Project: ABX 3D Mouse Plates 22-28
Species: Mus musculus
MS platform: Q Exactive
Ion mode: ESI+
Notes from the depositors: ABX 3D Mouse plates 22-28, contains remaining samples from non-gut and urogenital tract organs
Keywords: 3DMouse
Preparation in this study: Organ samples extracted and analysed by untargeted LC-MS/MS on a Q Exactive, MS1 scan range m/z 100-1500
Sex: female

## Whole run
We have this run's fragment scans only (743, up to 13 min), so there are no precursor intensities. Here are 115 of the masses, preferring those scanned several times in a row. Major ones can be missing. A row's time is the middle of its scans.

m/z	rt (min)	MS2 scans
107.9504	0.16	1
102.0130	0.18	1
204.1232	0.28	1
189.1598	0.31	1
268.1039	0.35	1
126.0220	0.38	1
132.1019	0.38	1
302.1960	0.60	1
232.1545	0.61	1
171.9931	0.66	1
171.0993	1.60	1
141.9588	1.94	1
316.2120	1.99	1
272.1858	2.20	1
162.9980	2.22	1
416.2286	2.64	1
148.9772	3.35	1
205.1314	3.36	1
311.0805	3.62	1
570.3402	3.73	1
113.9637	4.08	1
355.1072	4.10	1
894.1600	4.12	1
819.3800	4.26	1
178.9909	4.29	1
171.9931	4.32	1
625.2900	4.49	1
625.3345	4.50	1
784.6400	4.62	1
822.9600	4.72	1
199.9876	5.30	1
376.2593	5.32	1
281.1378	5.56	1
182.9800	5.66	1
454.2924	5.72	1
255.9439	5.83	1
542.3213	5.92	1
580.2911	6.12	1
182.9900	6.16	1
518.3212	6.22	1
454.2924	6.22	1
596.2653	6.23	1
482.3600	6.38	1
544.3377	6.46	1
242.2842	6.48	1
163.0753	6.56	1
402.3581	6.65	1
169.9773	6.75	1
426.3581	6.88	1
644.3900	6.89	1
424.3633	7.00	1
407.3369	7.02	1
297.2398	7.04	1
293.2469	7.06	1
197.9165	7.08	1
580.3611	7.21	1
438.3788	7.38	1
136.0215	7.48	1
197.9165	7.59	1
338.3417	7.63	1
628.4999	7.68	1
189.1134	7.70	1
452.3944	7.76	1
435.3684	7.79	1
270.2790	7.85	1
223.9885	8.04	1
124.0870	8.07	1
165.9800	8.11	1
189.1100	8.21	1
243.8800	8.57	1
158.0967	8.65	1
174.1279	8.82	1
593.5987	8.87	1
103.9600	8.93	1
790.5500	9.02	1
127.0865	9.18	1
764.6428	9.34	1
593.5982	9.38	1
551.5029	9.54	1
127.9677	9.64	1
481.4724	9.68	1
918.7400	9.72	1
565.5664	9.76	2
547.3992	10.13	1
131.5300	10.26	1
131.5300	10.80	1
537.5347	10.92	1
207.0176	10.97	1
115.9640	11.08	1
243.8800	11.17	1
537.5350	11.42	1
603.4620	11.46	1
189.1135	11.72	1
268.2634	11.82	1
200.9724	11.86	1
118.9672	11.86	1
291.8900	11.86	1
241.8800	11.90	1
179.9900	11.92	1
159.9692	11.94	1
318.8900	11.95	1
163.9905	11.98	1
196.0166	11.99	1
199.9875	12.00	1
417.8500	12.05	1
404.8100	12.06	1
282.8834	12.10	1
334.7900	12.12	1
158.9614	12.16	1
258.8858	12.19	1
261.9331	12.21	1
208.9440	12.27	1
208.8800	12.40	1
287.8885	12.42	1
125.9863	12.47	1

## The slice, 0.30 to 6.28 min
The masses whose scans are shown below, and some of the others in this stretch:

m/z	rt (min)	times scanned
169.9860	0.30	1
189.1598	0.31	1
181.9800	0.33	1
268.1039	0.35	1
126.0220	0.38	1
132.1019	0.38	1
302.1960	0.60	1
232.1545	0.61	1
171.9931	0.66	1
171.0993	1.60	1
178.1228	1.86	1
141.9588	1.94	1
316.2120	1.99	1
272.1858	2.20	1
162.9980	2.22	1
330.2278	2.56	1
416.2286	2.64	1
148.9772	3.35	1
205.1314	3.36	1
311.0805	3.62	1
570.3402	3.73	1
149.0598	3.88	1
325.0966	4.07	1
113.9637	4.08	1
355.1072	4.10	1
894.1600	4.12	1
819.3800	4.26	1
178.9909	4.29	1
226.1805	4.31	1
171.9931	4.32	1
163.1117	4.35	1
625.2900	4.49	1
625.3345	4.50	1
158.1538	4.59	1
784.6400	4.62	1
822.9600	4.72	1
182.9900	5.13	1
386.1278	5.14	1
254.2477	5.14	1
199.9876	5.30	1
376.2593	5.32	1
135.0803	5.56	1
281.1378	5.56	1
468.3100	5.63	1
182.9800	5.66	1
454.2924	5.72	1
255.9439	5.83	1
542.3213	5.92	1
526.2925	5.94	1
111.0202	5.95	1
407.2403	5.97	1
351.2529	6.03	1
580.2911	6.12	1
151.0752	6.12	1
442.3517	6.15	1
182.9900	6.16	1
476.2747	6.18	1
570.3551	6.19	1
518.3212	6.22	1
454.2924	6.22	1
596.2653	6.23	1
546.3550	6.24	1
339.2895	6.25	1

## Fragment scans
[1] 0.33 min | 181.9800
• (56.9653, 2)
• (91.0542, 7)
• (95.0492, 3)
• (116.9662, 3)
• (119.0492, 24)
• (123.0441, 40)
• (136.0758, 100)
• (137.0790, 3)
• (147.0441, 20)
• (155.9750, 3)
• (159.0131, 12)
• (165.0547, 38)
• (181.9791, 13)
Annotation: No confident match or formula.

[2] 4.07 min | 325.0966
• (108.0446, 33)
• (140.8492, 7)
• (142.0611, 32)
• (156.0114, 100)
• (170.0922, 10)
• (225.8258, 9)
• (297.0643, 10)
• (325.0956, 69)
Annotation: C13H17N4O4S+; most likely C13H16N4O4S as [M+H]+. No structure assigned. Class: Benzene and substituted derivatives.
Chance of each structure for C13H16N4O4S [M+H]+: CCOc1nc(NS(=O)(=O)c2ccc(N)cc2)cc(OC)n1 (in silico): 9%; CCOc1cc(NS(=O)(=O)c2ccc(N)cc2)nc(OC)n1 (in silico): 5%; CCOc1cc(OC)nc(NS(=O)(=O)c2ccc(N)cc2)n1 (in silico): 3%; none of these: 83%
Annotated peaks: m/z 325.0956 precursor; m/z 297.0643 C11H13N4O4S+ (loss of C2H4); m/z 170.0922 C7H12N3O2+ (loss of C6H5NO2S); m/z 156.0114 C6H6NO2S+ (loss of C7H11N3O2); m/z 142.0611 C5H8N3O2+ (loss of C8H9NO2S); m/z 108.0446 C6H6NO+

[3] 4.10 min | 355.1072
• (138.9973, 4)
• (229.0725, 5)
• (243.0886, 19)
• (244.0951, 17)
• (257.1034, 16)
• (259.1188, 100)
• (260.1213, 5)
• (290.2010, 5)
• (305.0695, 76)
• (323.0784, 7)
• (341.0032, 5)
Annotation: C14H19N4O5S+; most likely C14H18N4O5S as [M+H]+. No structure assigned.
Annotated peaks: m/z 305.0695 C13H13N4O3S+; m/z 259.1188 C13H15N4O2+ (loss of CH4O3S); m/z 257.1034 C13H13N4O2+; m/z 244.0951 C12H12N4O2+•; m/z 229.0725 C11H9N4O2+

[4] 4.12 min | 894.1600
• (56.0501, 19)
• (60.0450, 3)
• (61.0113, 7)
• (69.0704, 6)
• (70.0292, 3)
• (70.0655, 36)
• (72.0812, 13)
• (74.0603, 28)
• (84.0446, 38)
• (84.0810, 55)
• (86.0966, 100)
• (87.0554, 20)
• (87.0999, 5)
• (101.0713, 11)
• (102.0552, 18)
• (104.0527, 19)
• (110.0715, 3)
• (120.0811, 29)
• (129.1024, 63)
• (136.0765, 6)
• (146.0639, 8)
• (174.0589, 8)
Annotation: Fragments with one fitting formula: 136.0765 C8H10NO+, 129.1024 C6H13N2O+, 120.0811 C8H10N+, 102.0552 C4H8NO2+, 101.0713 C4H9N2O+, 87.0554 C3H7N2O+, 86.0966 C5H12N+, 84.0810 C5H10N+, 84.0446 C4H6NO+, 74.0603 C3H8NO+, 72.0812 C4H10N+, 70.0655 C4H8N+, 69.0704 C5H9+, 56.0501 C3H6N+.

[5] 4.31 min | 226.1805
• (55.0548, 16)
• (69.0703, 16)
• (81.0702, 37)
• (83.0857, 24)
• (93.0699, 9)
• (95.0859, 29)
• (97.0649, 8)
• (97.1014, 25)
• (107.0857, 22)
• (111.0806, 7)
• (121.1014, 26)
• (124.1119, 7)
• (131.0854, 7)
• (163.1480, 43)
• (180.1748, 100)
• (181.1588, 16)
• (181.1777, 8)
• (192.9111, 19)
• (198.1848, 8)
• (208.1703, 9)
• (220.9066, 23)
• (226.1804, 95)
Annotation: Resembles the [M+H-H2O]+ spectrum of FA 13:1;O2 (m/z 227.1642); the precursor differs by +HN -O. Ion formula C13H24NO2+. Treat the relationship as a lead only.
Annotated peaks: m/z 226.1804 precursor; m/z 181.1588 C12H21O+ (loss of CH3NO); m/z 180.1748 C12H22N+ (loss of CH2O2); m/z 163.1480 C12H19+ (loss of CH5NO2); m/z 124.1119 C8H14N+ (loss of C5H10O2); m/z 121.1014 C9H13+ (loss of C4H11NO2); m/z 111.0806 C7H11O+ (loss of C6H13NO); m/z 107.0857 C8H11+ (loss of C5H13NO2); m/z 97.1014 C7H13+ (loss of C6H11NO2); m/z 97.0649 C6H9O+ (loss of C7H15NO); m/z 95.0859 C7H11+ (loss of C6H13NO2); m/z 93.0699 C7H9+ (loss of C6H15NO2); m/z 83.0857 C6H11+ (loss of C7H13NO2); m/z 81.0702 C6H9+ (loss of C7H15NO2); m/z 69.0703 C5H9+ (loss of C8H15NO2); m/z 55.0548 C4H7+ (loss of C9H17NO2)

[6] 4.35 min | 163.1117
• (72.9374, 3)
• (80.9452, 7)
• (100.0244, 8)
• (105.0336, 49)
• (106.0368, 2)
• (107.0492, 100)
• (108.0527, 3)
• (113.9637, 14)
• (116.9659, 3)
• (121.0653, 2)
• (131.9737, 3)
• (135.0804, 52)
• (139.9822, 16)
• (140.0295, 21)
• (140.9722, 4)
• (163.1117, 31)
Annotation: Ion formula C11H15O+; adduct and structure open.
Annotated peaks: m/z 163.1117 precursor; m/z 135.0804 C9H11O+ (loss of C2H4); m/z 107.0492 C7H7O+ (loss of C4H8); m/z 105.0336 C7H5O+ (loss of C4H10)

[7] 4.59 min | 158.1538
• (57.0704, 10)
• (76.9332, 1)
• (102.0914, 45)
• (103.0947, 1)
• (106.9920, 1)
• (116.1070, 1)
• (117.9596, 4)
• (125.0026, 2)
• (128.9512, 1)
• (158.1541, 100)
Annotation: C9H20NO+; most likely C9H19NO as [M+H]+. No structure assigned.
Annotated peaks: m/z 158.1541 precursor; m/z 102.0914 C5H12NO+ (loss of C4H8); m/z 57.0704 C4H9+ (loss of C5H11NO)

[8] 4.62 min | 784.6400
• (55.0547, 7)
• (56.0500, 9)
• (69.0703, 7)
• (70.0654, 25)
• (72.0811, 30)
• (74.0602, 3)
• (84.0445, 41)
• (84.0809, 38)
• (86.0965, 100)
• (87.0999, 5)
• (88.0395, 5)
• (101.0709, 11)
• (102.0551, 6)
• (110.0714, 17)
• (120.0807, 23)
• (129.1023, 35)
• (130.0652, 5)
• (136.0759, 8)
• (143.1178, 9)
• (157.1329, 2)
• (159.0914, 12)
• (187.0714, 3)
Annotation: Fragments with one fitting formula: 159.0914 C10H11N2+, 143.1178 C7H15N2O+, 136.0759 C8H10NO+, 130.0652 C9H8N+, 129.1023 C6H13N2O+, 120.0807 C8H10N+, 110.0714 C5H8N3+, 102.0551 C4H8NO2+, 101.0709 C4H9N2O+, 88.0395 C3H6NO2+, 86.0965 C5H12N+, 84.0809 C5H10N+, 84.0445 C4H6NO+, 72.0811 C4H10N+, 70.0654 C4H8N+, 69.0703 C5H9+, 56.0500 C3H6N+, 55.0547 C4H7+.

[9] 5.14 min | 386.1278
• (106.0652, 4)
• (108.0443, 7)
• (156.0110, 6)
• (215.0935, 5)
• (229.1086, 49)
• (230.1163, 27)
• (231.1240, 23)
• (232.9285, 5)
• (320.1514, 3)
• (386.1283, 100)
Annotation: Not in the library, but it fragments like Sulfapyrazole (Cc1cc(NS(=O)(=O)c2ccc(N)cc2)n(-c2ccccc2)n1) offset by +57.0215 = +C2H3NO. Ion C18H20N5O3S+, neutral C18H19N5O3S. Treat the relationship as a lead only.
Annotated peaks: m/z 386.1283 precursor; m/z 231.1240 C12H15N4O+ (loss of C6H5NO2S); m/z 230.1163 C12H14N4O+•; m/z 229.1086 C12H13N4O+ (loss of C6H7NO2S); m/z 215.0935 C11H11N4O+ (loss of C7H9NO2S); m/z 156.0110 C6H6NO2S+; m/z 108.0443 C6H6NO+; m/z 106.0652 C7H8N+

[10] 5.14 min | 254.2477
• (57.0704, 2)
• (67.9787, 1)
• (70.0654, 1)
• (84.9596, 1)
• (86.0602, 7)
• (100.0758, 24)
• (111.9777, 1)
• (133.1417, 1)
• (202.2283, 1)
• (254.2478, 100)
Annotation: Ion formula C16H32NO+; adduct and structure open.
Annotated peaks: m/z 254.2478 precursor; m/z 100.0758 C5H10NO+ (loss of C11H22); m/z 86.0602 C4H8NO+ (loss of C12H24); m/z 70.0654 C4H8N+ (loss of C12H24O); m/z 57.0704 C4H9+ (loss of C12H23NO)

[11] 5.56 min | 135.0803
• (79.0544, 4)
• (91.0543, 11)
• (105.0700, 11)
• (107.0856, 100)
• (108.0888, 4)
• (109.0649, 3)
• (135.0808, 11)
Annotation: Ion formula C9H11O+; adduct and structure open. Class: Benzene and substituted derivatives.
Annotated peaks: m/z 135.0808 precursor; m/z 107.0856 C8H11+ (loss of CO); m/z 105.0700 C8H9+ (loss of CH2O); m/z 91.0543 C7H7+ (loss of C2H4O); m/z 79.0544 C6H7+ (loss of C3H4O)

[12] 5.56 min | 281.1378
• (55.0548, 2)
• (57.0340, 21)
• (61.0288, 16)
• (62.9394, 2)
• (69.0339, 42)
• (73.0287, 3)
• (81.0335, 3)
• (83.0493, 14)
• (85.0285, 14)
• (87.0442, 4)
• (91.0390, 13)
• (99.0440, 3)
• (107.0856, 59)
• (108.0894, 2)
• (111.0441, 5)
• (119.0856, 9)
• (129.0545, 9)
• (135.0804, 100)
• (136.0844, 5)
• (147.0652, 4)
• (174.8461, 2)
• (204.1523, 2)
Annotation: Ion formula C15H21O5+; adduct and structure open.
Chance of each structure for C15H22O6 [M+H-H2O]+: Cc1ccc(C2OC(CO)C(O)C(C(O)CO)O2)cc1C: 27%; Cc1ccc(C2OCC(O)C(C(O)C(O)CO)O2)cc1C: 9%; Cc1ccc(C2OCC(O)C(C(O)C(O)CO)O2)c(C)c1: 7%; none of these: 57%
Annotated peaks: m/z 147.0652 C6H11O4+ (loss of C9H10O); m/z 135.0804 C9H11O+ (loss of C6H10O4); m/z 129.0545 C6H9O3+ (loss of C9H12O2); m/z 119.0856 C9H11+ (loss of C6H10O5); m/z 111.0441 C6H7O2+ (loss of C9H14O3); m/z 107.0856 C8H11+ (loss of C7H10O5); m/z 91.0390 C3H7O3+ (loss of C12H14O2); m/z 85.0285 C4H5O2+ (loss of C11H16O3); m/z 83.0493 C5H7O+ (loss of C10H14O4); m/z 69.0339 C4H5O+; m/z 61.0288 C2H5O2+; m/z 57.0340 C3H5O+

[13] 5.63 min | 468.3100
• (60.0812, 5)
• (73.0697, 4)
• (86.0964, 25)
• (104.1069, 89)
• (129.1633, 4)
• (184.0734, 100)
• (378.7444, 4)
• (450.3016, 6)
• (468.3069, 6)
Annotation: Level 3: LPC 14:0 | C22H46NO7P | [M+H]+.
Annotated peaks: m/z 468.3069 precursor; m/z 184.0734 C5H15NO4P+; m/z 129.1633 C9H21+; m/z 104.1069 C5H14NO+; m/z 86.0964 C5H12N+; m/z 60.0812 C3H10N+

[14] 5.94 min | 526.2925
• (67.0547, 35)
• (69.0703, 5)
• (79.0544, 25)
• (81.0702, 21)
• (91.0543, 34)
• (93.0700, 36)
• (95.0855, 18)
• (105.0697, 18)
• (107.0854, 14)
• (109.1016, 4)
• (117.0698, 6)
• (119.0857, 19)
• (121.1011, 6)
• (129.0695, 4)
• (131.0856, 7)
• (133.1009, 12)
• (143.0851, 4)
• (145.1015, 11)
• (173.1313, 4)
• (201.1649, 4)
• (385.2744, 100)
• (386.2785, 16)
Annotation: Lipid: LPE 22:6 (C27H44NO7P, [M+H]+).
Annotated peaks: m/z 385.2744 C25H37O3+ (loss of C2H8NO4P); m/z 145.1015 C11H13+; m/z 133.1009 C10H13+; m/z 131.0856 C10H11+; m/z 129.0695 C10H9+; m/z 121.1011 C9H13+; m/z 119.0857 C9H11+; m/z 117.0698 C9H9+; m/z 107.0854 C8H11+; m/z 105.0697 C8H9+; m/z 95.0855 C7H11+; m/z 93.0700 C7H9+; m/z 91.0543 C7H7+; m/z 81.0702 C6H9+; m/z 79.0544 C6H7+; m/z 69.0703 C5H9+; m/z 67.0547 C5H7+

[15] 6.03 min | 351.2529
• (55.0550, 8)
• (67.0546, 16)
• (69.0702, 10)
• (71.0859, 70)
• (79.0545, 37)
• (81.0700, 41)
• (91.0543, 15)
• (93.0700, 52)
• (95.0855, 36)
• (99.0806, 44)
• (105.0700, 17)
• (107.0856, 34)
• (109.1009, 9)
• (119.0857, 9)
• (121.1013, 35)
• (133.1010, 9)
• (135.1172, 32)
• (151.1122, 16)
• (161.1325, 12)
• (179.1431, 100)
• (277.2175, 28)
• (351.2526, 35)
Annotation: Ion formula C21H35O4+; adduct and structure open.
Annotated peaks: m/z 351.2526 precursor; m/z 277.2175 C18H29O2+ (loss of C3H6O2); m/z 179.1431 C12H19O+ (loss of C9H16O3); m/z 161.1325 C12H17+ (loss of C9H18O4); m/z 151.1122 C10H15O+; m/z 135.1172 C10H15+; m/z 133.1010 C10H13+; m/z 121.1013 C9H13+; m/z 119.0857 C9H11+; m/z 109.1009 C8H13+; m/z 107.0856 C8H11+; m/z 105.0700 C8H9+; m/z 99.0806 C6H11O+; m/z 95.0855 C7H11+; m/z 93.0700 C7H9+; m/z 91.0543 C7H7+; m/z 81.0700 C6H9+; m/z 79.0545 C6H7+; m/z 71.0859 C5H11+; m/z 69.0702 C5H9+; m/z 67.0546 C5H7+; m/z 55.0550 C4H7+

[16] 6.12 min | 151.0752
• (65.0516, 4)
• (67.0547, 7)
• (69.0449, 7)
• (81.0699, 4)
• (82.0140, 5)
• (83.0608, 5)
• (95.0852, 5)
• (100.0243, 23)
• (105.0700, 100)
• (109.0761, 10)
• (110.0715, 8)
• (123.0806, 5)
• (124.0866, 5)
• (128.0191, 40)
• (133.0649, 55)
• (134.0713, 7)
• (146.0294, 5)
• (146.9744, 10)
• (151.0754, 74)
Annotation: C9H11O2+; most likely C9H10O2 as [M+H]+. No structure assigned.
Chance of each structure for C9H10O2 [M+H]+: Hydrocinnamic acid, O=C(O)CCc1ccccc1: 21%; 3-methyl-4,5-dihydro-3H-2-benzofuran-1-one, CC1OC(=O)C2=C1CCC=C2: 4%; CC(=O)c1cc(C)ccc1O: 3%; none of these: 72%
Annotated peaks: m/z 151.0754 precursor; m/z 133.0649 C9H9O+ (loss of H2O); m/z 123.0806 C8H11O+ (loss of CO); m/z 105.0700 C8H9+ (loss of CH2O2); m/z 95.0852 C7H11+ (loss of C2O2); m/z 81.0699 C6H9+ (loss of C3H2O2); m/z 67.0547 C5H7+ (loss of C4H4O2)

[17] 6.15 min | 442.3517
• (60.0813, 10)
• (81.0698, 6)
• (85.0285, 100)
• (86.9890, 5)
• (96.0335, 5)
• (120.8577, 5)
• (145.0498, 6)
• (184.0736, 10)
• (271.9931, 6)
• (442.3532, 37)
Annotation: Fragments are those of a acylcarnitine. Mass fits CAR 18:1;O, C25H47NO5, as [M+H]+.
Annotated peaks: m/z 442.3532 precursor; m/z 145.0498 C6H9O4+; m/z 85.0285 C4H5O2+; m/z 81.0698 C6H9+; m/z 60.0813 C3H10N+

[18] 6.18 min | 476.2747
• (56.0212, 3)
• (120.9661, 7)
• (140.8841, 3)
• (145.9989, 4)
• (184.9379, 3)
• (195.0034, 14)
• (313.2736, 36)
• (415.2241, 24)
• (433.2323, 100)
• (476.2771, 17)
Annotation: Lipid LPE 16:0 (C21H44NO7P, [M+Na]+), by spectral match. Belongs to lysophosphatidylethanolamine.
Annotated peaks: m/z 476.2771 precursor; m/z 433.2323 C19H39NaO7P+ (loss of C2H5N); m/z 415.2241 C19H37NaO6P+ (loss of C2H7NO); m/z 313.2736 C19H37O3+ (loss of C2H7NNaO4P); m/z 195.0034 C3H9NaO6P+

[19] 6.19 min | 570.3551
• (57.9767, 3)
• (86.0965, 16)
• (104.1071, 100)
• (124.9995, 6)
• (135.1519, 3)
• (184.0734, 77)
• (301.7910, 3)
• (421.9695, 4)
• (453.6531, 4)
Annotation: LPC 22:5, C30H52NO7P, [M+H]+; lysophosphatidylcholine by its class-specific fragments.
Annotated peaks: m/z 184.0734 C5H15NO4P+; m/z 124.9995 C2H6O4P+; m/z 104.1071 C5H14NO+; m/z 86.0965 C5H12N+

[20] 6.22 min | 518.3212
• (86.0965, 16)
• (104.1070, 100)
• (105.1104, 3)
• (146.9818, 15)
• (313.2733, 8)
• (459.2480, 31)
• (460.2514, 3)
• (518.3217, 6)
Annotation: Lipid LPC 16:0 (C24H50NO7P, [M+Na]+), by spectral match. Belongs to lysophosphatidylcholine.
Annotated peaks: m/z 518.3217 precursor; m/z 459.2480 C21H41NaO7P+ (loss of C3H9N); m/z 313.2733 C19H37O3+; m/z 146.9818 C2H5NaO4P+; m/z 104.1070 C5H14NO+; m/z 86.0965 C5H12N+

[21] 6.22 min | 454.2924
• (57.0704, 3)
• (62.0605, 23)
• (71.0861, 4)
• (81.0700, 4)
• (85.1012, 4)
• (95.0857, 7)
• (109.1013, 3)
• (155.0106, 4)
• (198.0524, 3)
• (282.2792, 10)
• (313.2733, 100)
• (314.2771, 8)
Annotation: Comes out with scan 18, and the two masses fit one molecule, C21H44NO7P, as [M+Na]+ there and [M+H]+ here. [M+H]+ of LPE 16:0, C21H44NO7P (rule-based lipid annotation). The spectrum gives chain length, not branching or attachment site.
Annotated peaks: m/z 313.2733 C19H37O3+ (loss of C2H8NO4P); m/z 282.2792 C18H36NO+ (loss of C3H9O6P); m/z 95.0857 C7H11+; m/z 71.0861 C5H11+; m/z 62.0605 C2H8NO+

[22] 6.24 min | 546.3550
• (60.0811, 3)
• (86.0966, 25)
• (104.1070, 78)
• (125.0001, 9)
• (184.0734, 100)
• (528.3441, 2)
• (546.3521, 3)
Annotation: Level 3: LPC 20:3 | C28H52NO7P | [M+H]+.
Annotated peaks: m/z 546.3521 precursor; m/z 184.0734 C5H15NO4P+; m/z 125.0001 C2H6O4P+; m/z 104.1070 C5H14NO+; m/z 86.0966 C5H12N+

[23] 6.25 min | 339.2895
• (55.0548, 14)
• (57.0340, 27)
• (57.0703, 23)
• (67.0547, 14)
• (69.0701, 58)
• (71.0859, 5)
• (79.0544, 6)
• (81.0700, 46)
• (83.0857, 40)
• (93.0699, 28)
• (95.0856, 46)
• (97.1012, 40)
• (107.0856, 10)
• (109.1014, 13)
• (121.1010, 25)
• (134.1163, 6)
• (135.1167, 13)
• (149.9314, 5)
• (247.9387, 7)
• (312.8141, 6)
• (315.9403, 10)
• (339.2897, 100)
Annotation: C21H39O3+; most likely C21H40O4 as [M+H-H2O]+. No structure assigned. Class: Glycerolipids.
Annotated peaks: m/z 339.2897 precursor; m/z 135.1167 C10H15+; m/z 121.1010 C9H13+; m/z 109.1014 C8H13+; m/z 107.0856 C8H11+; m/z 97.1012 C7H13+; m/z 95.0856 C7H11+; m/z 93.0699 C7H9+; m/z 83.0857 C6H11+; m/z 81.0700 C6H9+; m/z 79.0544 C6H7+; m/z 71.0859 C5H11+; m/z 69.0701 C5H9+; m/z 67.0547 C5H7+; m/z 57.0703 C4H9+; m/z 57.0340 C3H5O+; m/z 55.0548 C4H7+

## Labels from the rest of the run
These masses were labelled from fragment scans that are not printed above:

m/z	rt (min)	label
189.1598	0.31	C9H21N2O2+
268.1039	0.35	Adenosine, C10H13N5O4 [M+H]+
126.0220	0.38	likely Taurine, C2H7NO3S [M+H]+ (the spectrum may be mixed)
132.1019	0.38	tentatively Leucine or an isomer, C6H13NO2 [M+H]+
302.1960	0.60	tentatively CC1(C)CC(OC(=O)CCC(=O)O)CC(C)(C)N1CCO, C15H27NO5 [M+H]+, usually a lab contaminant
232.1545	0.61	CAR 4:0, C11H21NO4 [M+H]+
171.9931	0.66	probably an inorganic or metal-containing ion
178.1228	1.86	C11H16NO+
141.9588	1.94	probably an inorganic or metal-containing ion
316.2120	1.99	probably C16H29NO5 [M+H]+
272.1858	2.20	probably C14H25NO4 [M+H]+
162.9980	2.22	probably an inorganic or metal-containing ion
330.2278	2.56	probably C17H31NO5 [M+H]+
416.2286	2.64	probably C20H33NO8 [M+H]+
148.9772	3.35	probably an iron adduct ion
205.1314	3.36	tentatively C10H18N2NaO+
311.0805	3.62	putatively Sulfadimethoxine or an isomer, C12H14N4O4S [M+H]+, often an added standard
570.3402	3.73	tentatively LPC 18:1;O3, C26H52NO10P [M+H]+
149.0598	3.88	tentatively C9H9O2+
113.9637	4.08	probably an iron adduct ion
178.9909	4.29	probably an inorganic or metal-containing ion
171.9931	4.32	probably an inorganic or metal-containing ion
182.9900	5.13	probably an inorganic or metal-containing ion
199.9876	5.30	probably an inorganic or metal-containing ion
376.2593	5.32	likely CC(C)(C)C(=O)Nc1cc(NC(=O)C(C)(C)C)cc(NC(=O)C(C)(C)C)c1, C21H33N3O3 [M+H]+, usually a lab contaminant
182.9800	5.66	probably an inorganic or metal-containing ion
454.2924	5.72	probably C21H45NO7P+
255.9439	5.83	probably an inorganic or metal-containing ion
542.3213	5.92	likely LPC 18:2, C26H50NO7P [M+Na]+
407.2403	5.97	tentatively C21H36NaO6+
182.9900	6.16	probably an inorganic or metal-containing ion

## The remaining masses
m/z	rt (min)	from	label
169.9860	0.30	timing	probably [M+2Na-H]+ of the molecule that gives 126.0220 (likely Taurine)
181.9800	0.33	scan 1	unknown
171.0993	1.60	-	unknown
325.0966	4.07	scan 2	probably C13H16N4O4S [M+H]+
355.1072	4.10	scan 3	probably C14H18N4O5S [M+H]+
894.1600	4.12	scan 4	unknown
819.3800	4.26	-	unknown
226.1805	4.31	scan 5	C13H24NO2+
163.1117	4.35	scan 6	C11H15O+
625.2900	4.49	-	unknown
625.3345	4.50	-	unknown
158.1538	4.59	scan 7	probably C9H19NO [M+H]+
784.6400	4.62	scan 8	unknown
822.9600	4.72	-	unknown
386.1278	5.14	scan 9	C18H20N5O3S+
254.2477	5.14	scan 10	C16H32NO+
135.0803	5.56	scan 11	C9H11O+
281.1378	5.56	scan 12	C15H21O5+
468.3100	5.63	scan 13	LPC 14:0, C22H46NO7P [M+H]+
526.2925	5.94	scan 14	LPE 22:6, C27H44NO7P [M+H]+
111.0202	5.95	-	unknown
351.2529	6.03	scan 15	C21H35O4+
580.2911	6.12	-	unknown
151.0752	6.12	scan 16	probably C9H10O2 [M+H]+
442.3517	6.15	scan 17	CAR 18:1;O, C25H47NO5 [M+H]+
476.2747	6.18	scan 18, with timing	probably [M+Na]+ of the molecule that gives 454.2924 (LPE 16:0)
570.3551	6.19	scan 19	LPC 22:5, C30H52NO7P [M+H]+
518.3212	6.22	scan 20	putatively LPC 16:0, C24H50NO7P [M+Na]+
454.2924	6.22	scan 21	LPE 16:0, C21H44NO7P [M+H]+
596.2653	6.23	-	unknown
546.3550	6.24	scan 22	LPC 20:3, C28H52NO7P [M+H]+
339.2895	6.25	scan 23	probably C21H40O4 [M+H-H2O]+

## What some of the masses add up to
- At 0.38 min, 2 masses probably come from one molecule, likely Taurine (C2H7NO3S): 126.0220 [M+H]+ and 169.9860 [M+2Na-H]+.
- At 6.22 min, 2 masses probably come from one molecule, LPE 16:0 (C21H44NO7P): 454.2924 [M+H]+ and 476.2747 [M+Na]+.